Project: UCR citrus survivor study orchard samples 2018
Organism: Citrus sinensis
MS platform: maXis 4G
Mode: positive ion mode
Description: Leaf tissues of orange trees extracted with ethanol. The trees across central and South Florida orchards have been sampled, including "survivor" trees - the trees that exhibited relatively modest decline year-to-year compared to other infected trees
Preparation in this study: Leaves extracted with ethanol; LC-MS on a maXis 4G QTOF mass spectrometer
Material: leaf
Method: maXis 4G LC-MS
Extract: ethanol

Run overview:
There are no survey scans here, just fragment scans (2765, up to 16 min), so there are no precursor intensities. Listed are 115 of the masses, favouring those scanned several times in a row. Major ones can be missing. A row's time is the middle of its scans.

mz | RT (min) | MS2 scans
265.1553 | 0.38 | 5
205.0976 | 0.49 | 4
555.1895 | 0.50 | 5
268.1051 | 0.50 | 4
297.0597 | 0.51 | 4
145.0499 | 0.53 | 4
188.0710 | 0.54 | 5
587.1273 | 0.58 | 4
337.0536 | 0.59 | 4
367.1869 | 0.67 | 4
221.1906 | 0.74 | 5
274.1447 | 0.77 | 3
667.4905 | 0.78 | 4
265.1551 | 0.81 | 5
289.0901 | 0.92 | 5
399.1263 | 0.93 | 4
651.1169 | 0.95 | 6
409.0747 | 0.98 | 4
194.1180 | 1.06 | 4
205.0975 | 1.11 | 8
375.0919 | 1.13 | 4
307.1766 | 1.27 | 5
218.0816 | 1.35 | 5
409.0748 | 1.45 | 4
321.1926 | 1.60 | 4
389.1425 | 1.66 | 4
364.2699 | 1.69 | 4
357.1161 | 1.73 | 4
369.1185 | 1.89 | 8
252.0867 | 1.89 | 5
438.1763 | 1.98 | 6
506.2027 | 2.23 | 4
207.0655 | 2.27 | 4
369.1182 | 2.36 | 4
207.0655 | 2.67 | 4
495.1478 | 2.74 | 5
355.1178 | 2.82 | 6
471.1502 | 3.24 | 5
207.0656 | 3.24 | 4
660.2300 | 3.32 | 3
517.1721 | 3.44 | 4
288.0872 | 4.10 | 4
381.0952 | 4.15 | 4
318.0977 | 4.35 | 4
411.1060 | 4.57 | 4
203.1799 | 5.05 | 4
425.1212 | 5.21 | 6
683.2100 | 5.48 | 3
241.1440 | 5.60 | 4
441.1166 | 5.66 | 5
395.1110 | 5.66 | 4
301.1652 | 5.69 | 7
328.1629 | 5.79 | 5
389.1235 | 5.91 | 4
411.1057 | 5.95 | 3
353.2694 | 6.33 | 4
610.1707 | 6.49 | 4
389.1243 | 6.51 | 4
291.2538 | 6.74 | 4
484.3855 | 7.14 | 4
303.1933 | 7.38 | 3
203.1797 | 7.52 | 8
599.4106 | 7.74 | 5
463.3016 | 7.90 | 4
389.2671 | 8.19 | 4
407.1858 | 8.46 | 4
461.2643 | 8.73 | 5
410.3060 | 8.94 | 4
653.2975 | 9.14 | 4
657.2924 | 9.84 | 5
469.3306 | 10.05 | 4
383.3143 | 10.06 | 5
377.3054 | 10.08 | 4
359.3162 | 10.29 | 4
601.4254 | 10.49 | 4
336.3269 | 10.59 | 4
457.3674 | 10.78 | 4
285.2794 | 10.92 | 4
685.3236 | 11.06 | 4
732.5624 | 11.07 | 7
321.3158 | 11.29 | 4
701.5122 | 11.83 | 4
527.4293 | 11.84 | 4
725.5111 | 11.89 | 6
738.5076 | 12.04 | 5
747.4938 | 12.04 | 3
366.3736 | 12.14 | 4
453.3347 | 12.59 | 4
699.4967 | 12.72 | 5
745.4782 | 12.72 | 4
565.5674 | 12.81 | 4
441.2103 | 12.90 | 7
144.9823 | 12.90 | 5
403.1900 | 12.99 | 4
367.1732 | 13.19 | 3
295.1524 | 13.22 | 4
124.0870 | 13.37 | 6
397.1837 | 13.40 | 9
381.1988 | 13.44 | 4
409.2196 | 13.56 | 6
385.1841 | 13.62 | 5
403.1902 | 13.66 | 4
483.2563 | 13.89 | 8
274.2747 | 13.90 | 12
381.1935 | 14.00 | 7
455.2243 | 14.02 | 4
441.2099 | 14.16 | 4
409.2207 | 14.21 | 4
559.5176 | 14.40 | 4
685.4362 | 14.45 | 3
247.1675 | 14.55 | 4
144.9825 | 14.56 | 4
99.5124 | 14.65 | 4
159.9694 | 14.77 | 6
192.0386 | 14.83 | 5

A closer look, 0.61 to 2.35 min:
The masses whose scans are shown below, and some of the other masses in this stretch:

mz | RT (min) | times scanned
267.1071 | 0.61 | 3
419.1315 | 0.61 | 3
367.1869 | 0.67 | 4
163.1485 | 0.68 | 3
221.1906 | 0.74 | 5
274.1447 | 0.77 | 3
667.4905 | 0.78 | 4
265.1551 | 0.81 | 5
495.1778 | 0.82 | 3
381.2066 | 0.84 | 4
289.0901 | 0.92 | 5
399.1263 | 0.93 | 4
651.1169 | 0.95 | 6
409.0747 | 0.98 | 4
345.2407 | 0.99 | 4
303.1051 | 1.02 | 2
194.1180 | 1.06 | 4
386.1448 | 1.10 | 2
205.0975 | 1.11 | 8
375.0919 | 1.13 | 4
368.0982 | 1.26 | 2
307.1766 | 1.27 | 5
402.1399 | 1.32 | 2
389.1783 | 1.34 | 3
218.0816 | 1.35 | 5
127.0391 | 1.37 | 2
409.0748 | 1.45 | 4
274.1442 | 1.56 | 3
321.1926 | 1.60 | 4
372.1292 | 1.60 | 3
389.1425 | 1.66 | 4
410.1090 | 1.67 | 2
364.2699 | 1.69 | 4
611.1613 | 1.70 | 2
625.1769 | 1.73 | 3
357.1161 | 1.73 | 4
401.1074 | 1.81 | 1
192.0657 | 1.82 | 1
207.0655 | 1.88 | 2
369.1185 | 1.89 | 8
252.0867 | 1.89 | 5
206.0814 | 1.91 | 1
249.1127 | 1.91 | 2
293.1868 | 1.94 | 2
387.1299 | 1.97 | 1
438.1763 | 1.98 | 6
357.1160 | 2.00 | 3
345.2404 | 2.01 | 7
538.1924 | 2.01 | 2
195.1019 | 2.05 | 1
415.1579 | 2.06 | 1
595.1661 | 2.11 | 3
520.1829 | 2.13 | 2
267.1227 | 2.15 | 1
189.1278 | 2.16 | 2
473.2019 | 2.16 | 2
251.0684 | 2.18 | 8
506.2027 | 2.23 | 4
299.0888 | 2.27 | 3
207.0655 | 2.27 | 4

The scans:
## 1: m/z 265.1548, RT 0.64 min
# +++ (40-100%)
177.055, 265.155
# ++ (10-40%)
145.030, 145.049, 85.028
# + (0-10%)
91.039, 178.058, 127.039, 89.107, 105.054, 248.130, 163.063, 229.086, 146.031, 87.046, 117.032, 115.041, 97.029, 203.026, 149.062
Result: Likely Feruloylputrescine, COc1cc(C=CC(=O)NCCCCN)ccc1O (C14H20N2O3, [M+H]+). (p = 0.85). Class: Cinnamic acids and derivatives.
Chance of each structure for C14H20N2O3 [M+H]+: Feruloylputrescine, COc1cc(C=CC(=O)NCCCCN)ccc1O (0.85); COc1ccc(C=CC(=O)NCCCCN)cc1O (0.04); none of these (0.11)
Assigned peaks: 85.028 C4H5O2+; 89.107 C4H13N2+ (*NCCCCN); 91.039 C3H7O3+; 105.054 C4H9O3+; 127.039 C6H7O3+; 177.055 C10H9O3+ feruloyl acylium; 265.155 C14H21N2O3+ (precursor)

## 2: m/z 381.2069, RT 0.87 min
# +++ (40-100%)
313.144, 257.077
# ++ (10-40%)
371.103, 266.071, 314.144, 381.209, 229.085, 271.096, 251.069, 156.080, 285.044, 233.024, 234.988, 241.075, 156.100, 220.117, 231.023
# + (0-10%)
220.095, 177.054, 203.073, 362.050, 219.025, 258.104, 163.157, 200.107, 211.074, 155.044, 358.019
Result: Best ion formula, uncertain: C24H29O4+. A better scan would help confirm this. Some main peaks are unassigned, so the spectrum may be mixed.

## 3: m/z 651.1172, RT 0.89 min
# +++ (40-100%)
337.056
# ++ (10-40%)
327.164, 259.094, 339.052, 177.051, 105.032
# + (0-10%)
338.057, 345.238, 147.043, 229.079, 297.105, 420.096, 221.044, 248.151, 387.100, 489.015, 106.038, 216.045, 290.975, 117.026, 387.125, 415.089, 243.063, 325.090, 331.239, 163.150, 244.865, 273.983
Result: Best ion formula, uncertain: C26H28NaO18+. (p = 0.84).
Assigned peaks: 105.032 C5H6NaO+; 177.051 C8H10NaO3+; 221.044 C11H9O5+; 243.063 C12H12NaO4+; 259.094 C13H16NaO4+; 325.090 C13H18NaO8+; 337.056 C15H13O9+; 415.089 C17H19O12+; 489.015 C17H13O17+

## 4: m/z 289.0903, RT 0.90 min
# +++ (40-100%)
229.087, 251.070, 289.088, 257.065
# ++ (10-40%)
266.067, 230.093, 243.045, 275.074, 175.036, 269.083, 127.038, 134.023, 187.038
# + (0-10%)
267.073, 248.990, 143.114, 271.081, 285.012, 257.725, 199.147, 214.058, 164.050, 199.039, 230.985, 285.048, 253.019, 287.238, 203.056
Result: Losses from the precursor: HF to 269.083, CH4O to 257.065, C6H10O5 to 127.038.

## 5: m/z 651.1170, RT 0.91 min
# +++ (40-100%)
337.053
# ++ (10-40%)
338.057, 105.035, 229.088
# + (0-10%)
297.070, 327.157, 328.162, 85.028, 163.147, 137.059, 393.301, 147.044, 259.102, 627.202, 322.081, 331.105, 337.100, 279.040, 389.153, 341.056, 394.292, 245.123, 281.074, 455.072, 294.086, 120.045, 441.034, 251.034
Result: Best ion formula, uncertain: C26H28NaO18+. (p = 0.78).
Assigned peaks: 85.028 C4H5O2+; 137.059 C8H9O2+; 147.044 C9H7O2+; 259.102 C8H19O9+; 327.157 C18H24NaO4+; 337.053 C13H14NaO9+

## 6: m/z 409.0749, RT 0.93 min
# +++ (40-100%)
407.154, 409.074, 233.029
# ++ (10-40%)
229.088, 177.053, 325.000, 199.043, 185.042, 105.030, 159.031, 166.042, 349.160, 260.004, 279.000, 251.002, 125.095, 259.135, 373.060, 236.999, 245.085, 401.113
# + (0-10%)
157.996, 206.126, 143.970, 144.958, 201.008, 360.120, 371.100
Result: Best ion formula, uncertain: C16H18NaO11+. A better scan would help confirm this.

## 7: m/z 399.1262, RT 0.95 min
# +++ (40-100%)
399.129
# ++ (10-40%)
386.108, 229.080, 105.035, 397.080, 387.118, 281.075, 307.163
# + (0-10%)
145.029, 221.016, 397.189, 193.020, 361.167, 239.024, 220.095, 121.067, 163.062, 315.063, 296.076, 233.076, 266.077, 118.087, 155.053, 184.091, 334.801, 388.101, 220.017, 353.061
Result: Low-mass fragments fit 118.087 C5H12NO2+.

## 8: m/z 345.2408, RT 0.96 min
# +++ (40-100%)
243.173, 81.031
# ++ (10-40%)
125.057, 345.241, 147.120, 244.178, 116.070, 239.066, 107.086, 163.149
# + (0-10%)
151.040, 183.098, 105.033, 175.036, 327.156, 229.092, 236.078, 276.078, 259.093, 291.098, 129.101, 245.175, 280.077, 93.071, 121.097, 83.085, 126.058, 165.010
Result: Best ion formula, uncertain: C20H34NaO3+. (p = 0.69).
Chance of each structure for C20H34O3 [M+Na]+: CC1=CCC2(C)CCC(O)(C(C)C)C2C(OC(=O)CC(C)C)C1 (0.07); CCC(C)C(=O)OC(C)(C)C12CC3CC(C1)C(C(C)(C)O)(C3)C2 (0.04); none of these (0.89)
Assigned peaks: 81.031 C3H6NaO+; 83.085 C6H11+; 93.071 C7H9+; 105.033 C7H5O+; 107.086 C8H11+; 125.057 C5H10NaO2+; 163.149 C12H19+; 175.036 C8H8NaO3+; 243.173 C15H24NaO+; 345.241 C20H34NaO3+ (precursor)

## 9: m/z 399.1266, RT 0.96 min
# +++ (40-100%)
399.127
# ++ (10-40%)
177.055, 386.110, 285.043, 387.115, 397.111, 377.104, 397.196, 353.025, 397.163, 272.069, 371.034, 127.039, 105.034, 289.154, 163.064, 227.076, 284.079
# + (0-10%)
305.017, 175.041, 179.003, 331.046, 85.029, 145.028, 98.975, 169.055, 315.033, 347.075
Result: Best ion formula, uncertain: C16H24NaO10+.

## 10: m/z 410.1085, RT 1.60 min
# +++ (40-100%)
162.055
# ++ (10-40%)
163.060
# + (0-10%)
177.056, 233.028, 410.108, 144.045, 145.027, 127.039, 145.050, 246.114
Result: C18H20NO10+; most likely C18H19NO10 as [M+H]+. No structure assigned. (p = 0.91).
Assigned peaks: 162.055 C9H8NO2+; 410.108 C18H20NO10+ (precursor)

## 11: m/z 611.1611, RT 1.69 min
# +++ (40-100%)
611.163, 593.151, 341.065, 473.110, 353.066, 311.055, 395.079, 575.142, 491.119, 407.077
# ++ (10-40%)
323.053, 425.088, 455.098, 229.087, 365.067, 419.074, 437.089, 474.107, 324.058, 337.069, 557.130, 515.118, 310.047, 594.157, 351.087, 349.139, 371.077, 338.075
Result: Ion formula C27H31O16+; adduct and structure open. (p = 1.00).
Assigned peaks: 229.087 C14H13O3+; 310.047 C17H10O6+•; 311.055 C17H11O6+; 341.065 C18H13O7+; 351.087 C20H15O6+; 353.066 C19H13O7+; 371.077 C19H15O8+; 473.110 C23H21O11+; 491.119 C23H23O12+; 515.118 C25H23O12+; 557.130 C27H25O13+ loss of 3 H2O; 575.142 C27H27O14+ loss of 2 H2O; 593.151 C27H29O15+ loss of H2O; 611.163 C27H31O16+ (precursor)

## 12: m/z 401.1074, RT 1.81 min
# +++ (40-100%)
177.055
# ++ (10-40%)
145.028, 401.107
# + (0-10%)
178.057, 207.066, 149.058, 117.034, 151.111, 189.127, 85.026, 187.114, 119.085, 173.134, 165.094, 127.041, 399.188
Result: C17H21O11+; most likely C17H20O11 as [M+H]+. No structure assigned. (p = 0.92).
Assigned peaks: 145.028 C9H5O2+; 177.055 C10H9O3+; 207.066 C11H11O4+; 401.107 C17H21O11+ (precursor)

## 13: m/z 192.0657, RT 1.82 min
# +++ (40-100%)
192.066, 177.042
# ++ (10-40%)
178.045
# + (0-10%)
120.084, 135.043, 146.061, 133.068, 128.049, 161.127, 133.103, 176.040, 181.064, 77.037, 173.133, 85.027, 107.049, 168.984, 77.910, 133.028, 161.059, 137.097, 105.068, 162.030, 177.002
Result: C10H10NO3+; most likely C10H9NO3 as [M+H]+. No structure assigned. (p = 0.90).
Chance of each structure for C10H9NO3 [M+H]+: 7-hydroxy-6-methoxy-1H-quinolin-2-one, COc1cc2ccc(O)nc2cc1O (0.08); 4-hydroxy-8-methoxy-1H-quinolin-2-one, COc1cccc2c(O)cc(=O)[nH]c12 (0.05); none of these (0.87)
Assigned peaks: 128.049 C9H6N+ loss of CH2O2 + H2O; 146.061 C9H8NO+ loss of CH2O2; 177.042 C9H7NO3+•; 192.066 C10H10NO3+ (precursor)

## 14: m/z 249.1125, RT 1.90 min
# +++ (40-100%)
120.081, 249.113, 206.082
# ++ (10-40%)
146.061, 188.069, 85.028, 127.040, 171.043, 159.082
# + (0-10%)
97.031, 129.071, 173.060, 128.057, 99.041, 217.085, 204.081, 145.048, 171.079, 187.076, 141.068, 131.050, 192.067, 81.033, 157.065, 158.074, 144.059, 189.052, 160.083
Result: Low-mass fragments fit 120.081 C8H10N+, 85.028 C4H5O2+. Commonly read as 120.081 (phenylalanine immonium), though other structures fit.

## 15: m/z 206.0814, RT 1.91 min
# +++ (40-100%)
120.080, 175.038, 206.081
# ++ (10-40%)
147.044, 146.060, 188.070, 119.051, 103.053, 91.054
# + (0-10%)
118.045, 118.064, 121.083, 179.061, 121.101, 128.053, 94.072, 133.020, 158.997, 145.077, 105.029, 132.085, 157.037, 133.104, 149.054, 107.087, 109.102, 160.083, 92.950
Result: Ion formula C11H12NO3+; adduct and structure open. A better scan would help confirm this. (p = 0.97).
Assigned peaks: 91.054 C7H7+; 120.080 C8H10N+ loss of C3H2O3; 146.060 C9H8NO+ loss of C2H4O2; 147.044 C9H7O2+ loss of C2H5NO; 206.081 C11H12NO3+ (precursor)

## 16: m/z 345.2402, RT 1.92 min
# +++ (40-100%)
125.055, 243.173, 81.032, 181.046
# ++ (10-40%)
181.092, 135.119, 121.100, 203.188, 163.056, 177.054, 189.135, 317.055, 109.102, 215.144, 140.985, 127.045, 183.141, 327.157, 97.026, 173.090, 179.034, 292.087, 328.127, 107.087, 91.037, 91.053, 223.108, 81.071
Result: Ion formula C20H34NaO3+; adduct and structure open. A better scan would help confirm this. Some main peaks are unassigned, so the spectrum may be mixed.

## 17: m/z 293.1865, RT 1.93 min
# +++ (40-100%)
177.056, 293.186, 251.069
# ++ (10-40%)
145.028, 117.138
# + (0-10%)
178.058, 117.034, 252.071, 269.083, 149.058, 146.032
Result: C16H25N2O3+; most likely C16H24N2O3 as [M+H]+. No structure assigned. (p = 0.80). Class: Cinnamic acids and derivatives. A better scan would help confirm this.
Chance of each structure for C16H24N2O3 [M+H]+: COc1cc(C=CC(=O)NCCCCCCN)ccc1O (in silico) (0.06); CNCCCCCNC(=O)C=Cc1ccc(O)c(OC)c1 (in silico) (0.04); none of these (0.90)
Assigned peaks: 117.034 C8H5O+; 117.138 C6H17N2+; 145.028 C9H5O2+; 177.056 C10H9O3+; 293.186 C16H25N2O3+ (precursor)

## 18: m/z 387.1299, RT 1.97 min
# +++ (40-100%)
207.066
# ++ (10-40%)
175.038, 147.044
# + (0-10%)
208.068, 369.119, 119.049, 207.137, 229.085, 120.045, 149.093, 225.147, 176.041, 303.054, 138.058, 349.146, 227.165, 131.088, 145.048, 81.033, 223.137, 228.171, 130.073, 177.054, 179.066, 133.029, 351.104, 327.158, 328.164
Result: Best ion formula, uncertain: C17H23O10+. This ion alone may not settle the call. (p = 0.84).
Assigned peaks: 119.049 C8H7O+; 147.044 C9H7O2+; 175.038 C10H7O3+; 207.066 C11H11O4+; 369.119 C17H21O9+ loss of H2O

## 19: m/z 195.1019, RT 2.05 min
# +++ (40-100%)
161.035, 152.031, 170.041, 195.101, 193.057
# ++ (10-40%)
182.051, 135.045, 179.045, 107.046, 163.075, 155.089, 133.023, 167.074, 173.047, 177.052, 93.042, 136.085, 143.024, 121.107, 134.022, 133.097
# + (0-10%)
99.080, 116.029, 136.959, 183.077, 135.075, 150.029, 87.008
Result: Best ion formula, uncertain: C11H15O3+. Some main peaks are unassigned, so the spectrum may be mixed.

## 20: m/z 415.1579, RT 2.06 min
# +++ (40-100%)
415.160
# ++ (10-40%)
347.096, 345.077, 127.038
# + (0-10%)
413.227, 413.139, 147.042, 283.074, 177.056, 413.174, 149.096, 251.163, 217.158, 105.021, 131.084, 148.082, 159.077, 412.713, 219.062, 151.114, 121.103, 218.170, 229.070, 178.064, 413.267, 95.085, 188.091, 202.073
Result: Losses from the precursor: C5H8 to 347.096. Low-mass fragments fit 159.077 C6H11N2O3+, 149.096 C10H13O+.

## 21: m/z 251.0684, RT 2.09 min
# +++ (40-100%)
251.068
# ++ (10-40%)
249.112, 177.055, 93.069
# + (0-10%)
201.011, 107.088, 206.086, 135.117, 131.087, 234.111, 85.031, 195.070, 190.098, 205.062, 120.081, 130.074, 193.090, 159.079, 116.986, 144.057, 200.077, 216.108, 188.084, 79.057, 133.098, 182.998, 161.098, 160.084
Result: Losses from the precursor: CH2O2 to 205.062. Low-mass fragments fit 120.081 C8H10N+, 93.069 C7H9+. Commonly read as 120.081 (phenylalanine immonium), though other structures fit.

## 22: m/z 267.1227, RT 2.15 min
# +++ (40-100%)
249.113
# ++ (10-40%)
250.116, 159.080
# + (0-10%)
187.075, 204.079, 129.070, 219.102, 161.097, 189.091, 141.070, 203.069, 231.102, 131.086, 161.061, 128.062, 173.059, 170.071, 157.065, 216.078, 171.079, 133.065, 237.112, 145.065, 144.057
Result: C14H19O5+; most likely C14H18O5 as [M+H]+. No structure assigned. (p = 0.92).
Assigned peaks: 129.070 C10H9+; 159.080 C11H11O+; 187.075 C12H11O2+; 219.102 C13H15O3+ loss of CH4O2; 249.113 C14H17O4+ loss of H2O

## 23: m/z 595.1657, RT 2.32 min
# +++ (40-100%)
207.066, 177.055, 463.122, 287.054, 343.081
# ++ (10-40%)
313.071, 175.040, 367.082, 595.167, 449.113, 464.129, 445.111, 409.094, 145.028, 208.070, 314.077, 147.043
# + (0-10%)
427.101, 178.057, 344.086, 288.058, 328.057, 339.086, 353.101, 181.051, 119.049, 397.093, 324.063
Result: Ion formula C27H31O15+; adduct and structure open. (p = 1.00).
Assigned peaks: 119.049 C8H7O+; 145.028 C9H5O2+; 175.040 C10H7O3+; 177.055 C10H9O3+; 181.051 C9H9O4+; 207.066 C11H11O4+; 313.071 C17H13O6+; 339.086 C19H15O6+; 343.081 C18H15O7+; 367.082 C20H15O7+; 397.093 C21H17O8+; 463.122 C22H23O11+; 595.167 C27H31O15+ (precursor)

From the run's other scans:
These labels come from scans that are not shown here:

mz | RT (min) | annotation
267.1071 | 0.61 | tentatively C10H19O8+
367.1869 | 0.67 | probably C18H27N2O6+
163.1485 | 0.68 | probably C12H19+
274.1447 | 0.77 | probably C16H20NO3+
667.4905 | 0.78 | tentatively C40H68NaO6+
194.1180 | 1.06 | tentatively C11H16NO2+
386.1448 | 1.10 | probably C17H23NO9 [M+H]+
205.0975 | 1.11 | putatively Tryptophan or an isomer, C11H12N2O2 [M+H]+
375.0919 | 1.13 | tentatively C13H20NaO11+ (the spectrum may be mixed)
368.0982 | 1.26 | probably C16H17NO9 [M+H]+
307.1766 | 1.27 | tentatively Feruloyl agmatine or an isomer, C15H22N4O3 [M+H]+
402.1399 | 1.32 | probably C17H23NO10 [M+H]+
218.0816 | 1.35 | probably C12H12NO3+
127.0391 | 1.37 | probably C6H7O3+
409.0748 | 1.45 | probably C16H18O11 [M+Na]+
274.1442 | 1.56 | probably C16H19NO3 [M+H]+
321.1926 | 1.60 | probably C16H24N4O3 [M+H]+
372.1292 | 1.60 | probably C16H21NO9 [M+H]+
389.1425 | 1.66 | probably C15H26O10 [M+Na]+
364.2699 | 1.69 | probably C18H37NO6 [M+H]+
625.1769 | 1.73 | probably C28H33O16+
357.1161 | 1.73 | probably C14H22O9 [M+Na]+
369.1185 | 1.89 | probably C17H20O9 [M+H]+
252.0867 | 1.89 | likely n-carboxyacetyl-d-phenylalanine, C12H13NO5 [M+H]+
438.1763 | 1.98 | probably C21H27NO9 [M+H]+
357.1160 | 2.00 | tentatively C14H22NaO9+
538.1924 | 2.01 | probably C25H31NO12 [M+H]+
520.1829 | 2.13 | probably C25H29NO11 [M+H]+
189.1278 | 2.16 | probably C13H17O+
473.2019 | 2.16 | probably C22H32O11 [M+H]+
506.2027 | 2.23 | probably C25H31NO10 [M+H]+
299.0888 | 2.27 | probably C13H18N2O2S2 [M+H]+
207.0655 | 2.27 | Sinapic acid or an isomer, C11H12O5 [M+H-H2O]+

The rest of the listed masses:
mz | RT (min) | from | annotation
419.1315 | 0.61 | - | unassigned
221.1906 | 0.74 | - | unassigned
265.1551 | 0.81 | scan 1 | likely Feruloylputrescine, C14H20N2O3 [M+H]+
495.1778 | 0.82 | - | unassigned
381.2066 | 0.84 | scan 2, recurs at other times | tentatively C24H29O4+ (the spectrum may be mixed) (perhaps background, or a peak's tail)
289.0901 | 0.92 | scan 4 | unassigned
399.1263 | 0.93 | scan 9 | tentatively C16H24NaO10+
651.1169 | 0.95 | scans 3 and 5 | tentatively C26H28NaO18+
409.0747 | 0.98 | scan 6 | tentatively C16H18NaO11+
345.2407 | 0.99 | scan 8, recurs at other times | tentatively C20H34NaO3+ (perhaps background, or a peak's tail)
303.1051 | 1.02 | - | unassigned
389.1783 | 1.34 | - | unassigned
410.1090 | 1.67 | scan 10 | probably C18H19NO10 [M+H]+
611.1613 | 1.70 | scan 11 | C27H31O16+
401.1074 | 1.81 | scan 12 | probably C17H20O11 [M+H]+
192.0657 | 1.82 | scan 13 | probably C10H9NO3 [M+H]+
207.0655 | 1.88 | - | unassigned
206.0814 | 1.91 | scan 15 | probably C11H12NO3+
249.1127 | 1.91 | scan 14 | unassigned
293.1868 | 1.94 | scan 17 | probably C16H24N2O3 [M+H]+
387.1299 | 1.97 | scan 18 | tentatively C17H23O10+
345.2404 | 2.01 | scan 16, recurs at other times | probably C20H34NaO3+ (the spectrum may be mixed) (perhaps background, or a peak's tail)
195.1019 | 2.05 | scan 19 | tentatively C11H15O3+ (the spectrum may be mixed)
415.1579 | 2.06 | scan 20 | unassigned
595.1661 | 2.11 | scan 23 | C27H31O15+
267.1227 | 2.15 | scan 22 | probably C14H18O5 [M+H]+
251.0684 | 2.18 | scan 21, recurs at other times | unassigned (perhaps background, or a peak's tail)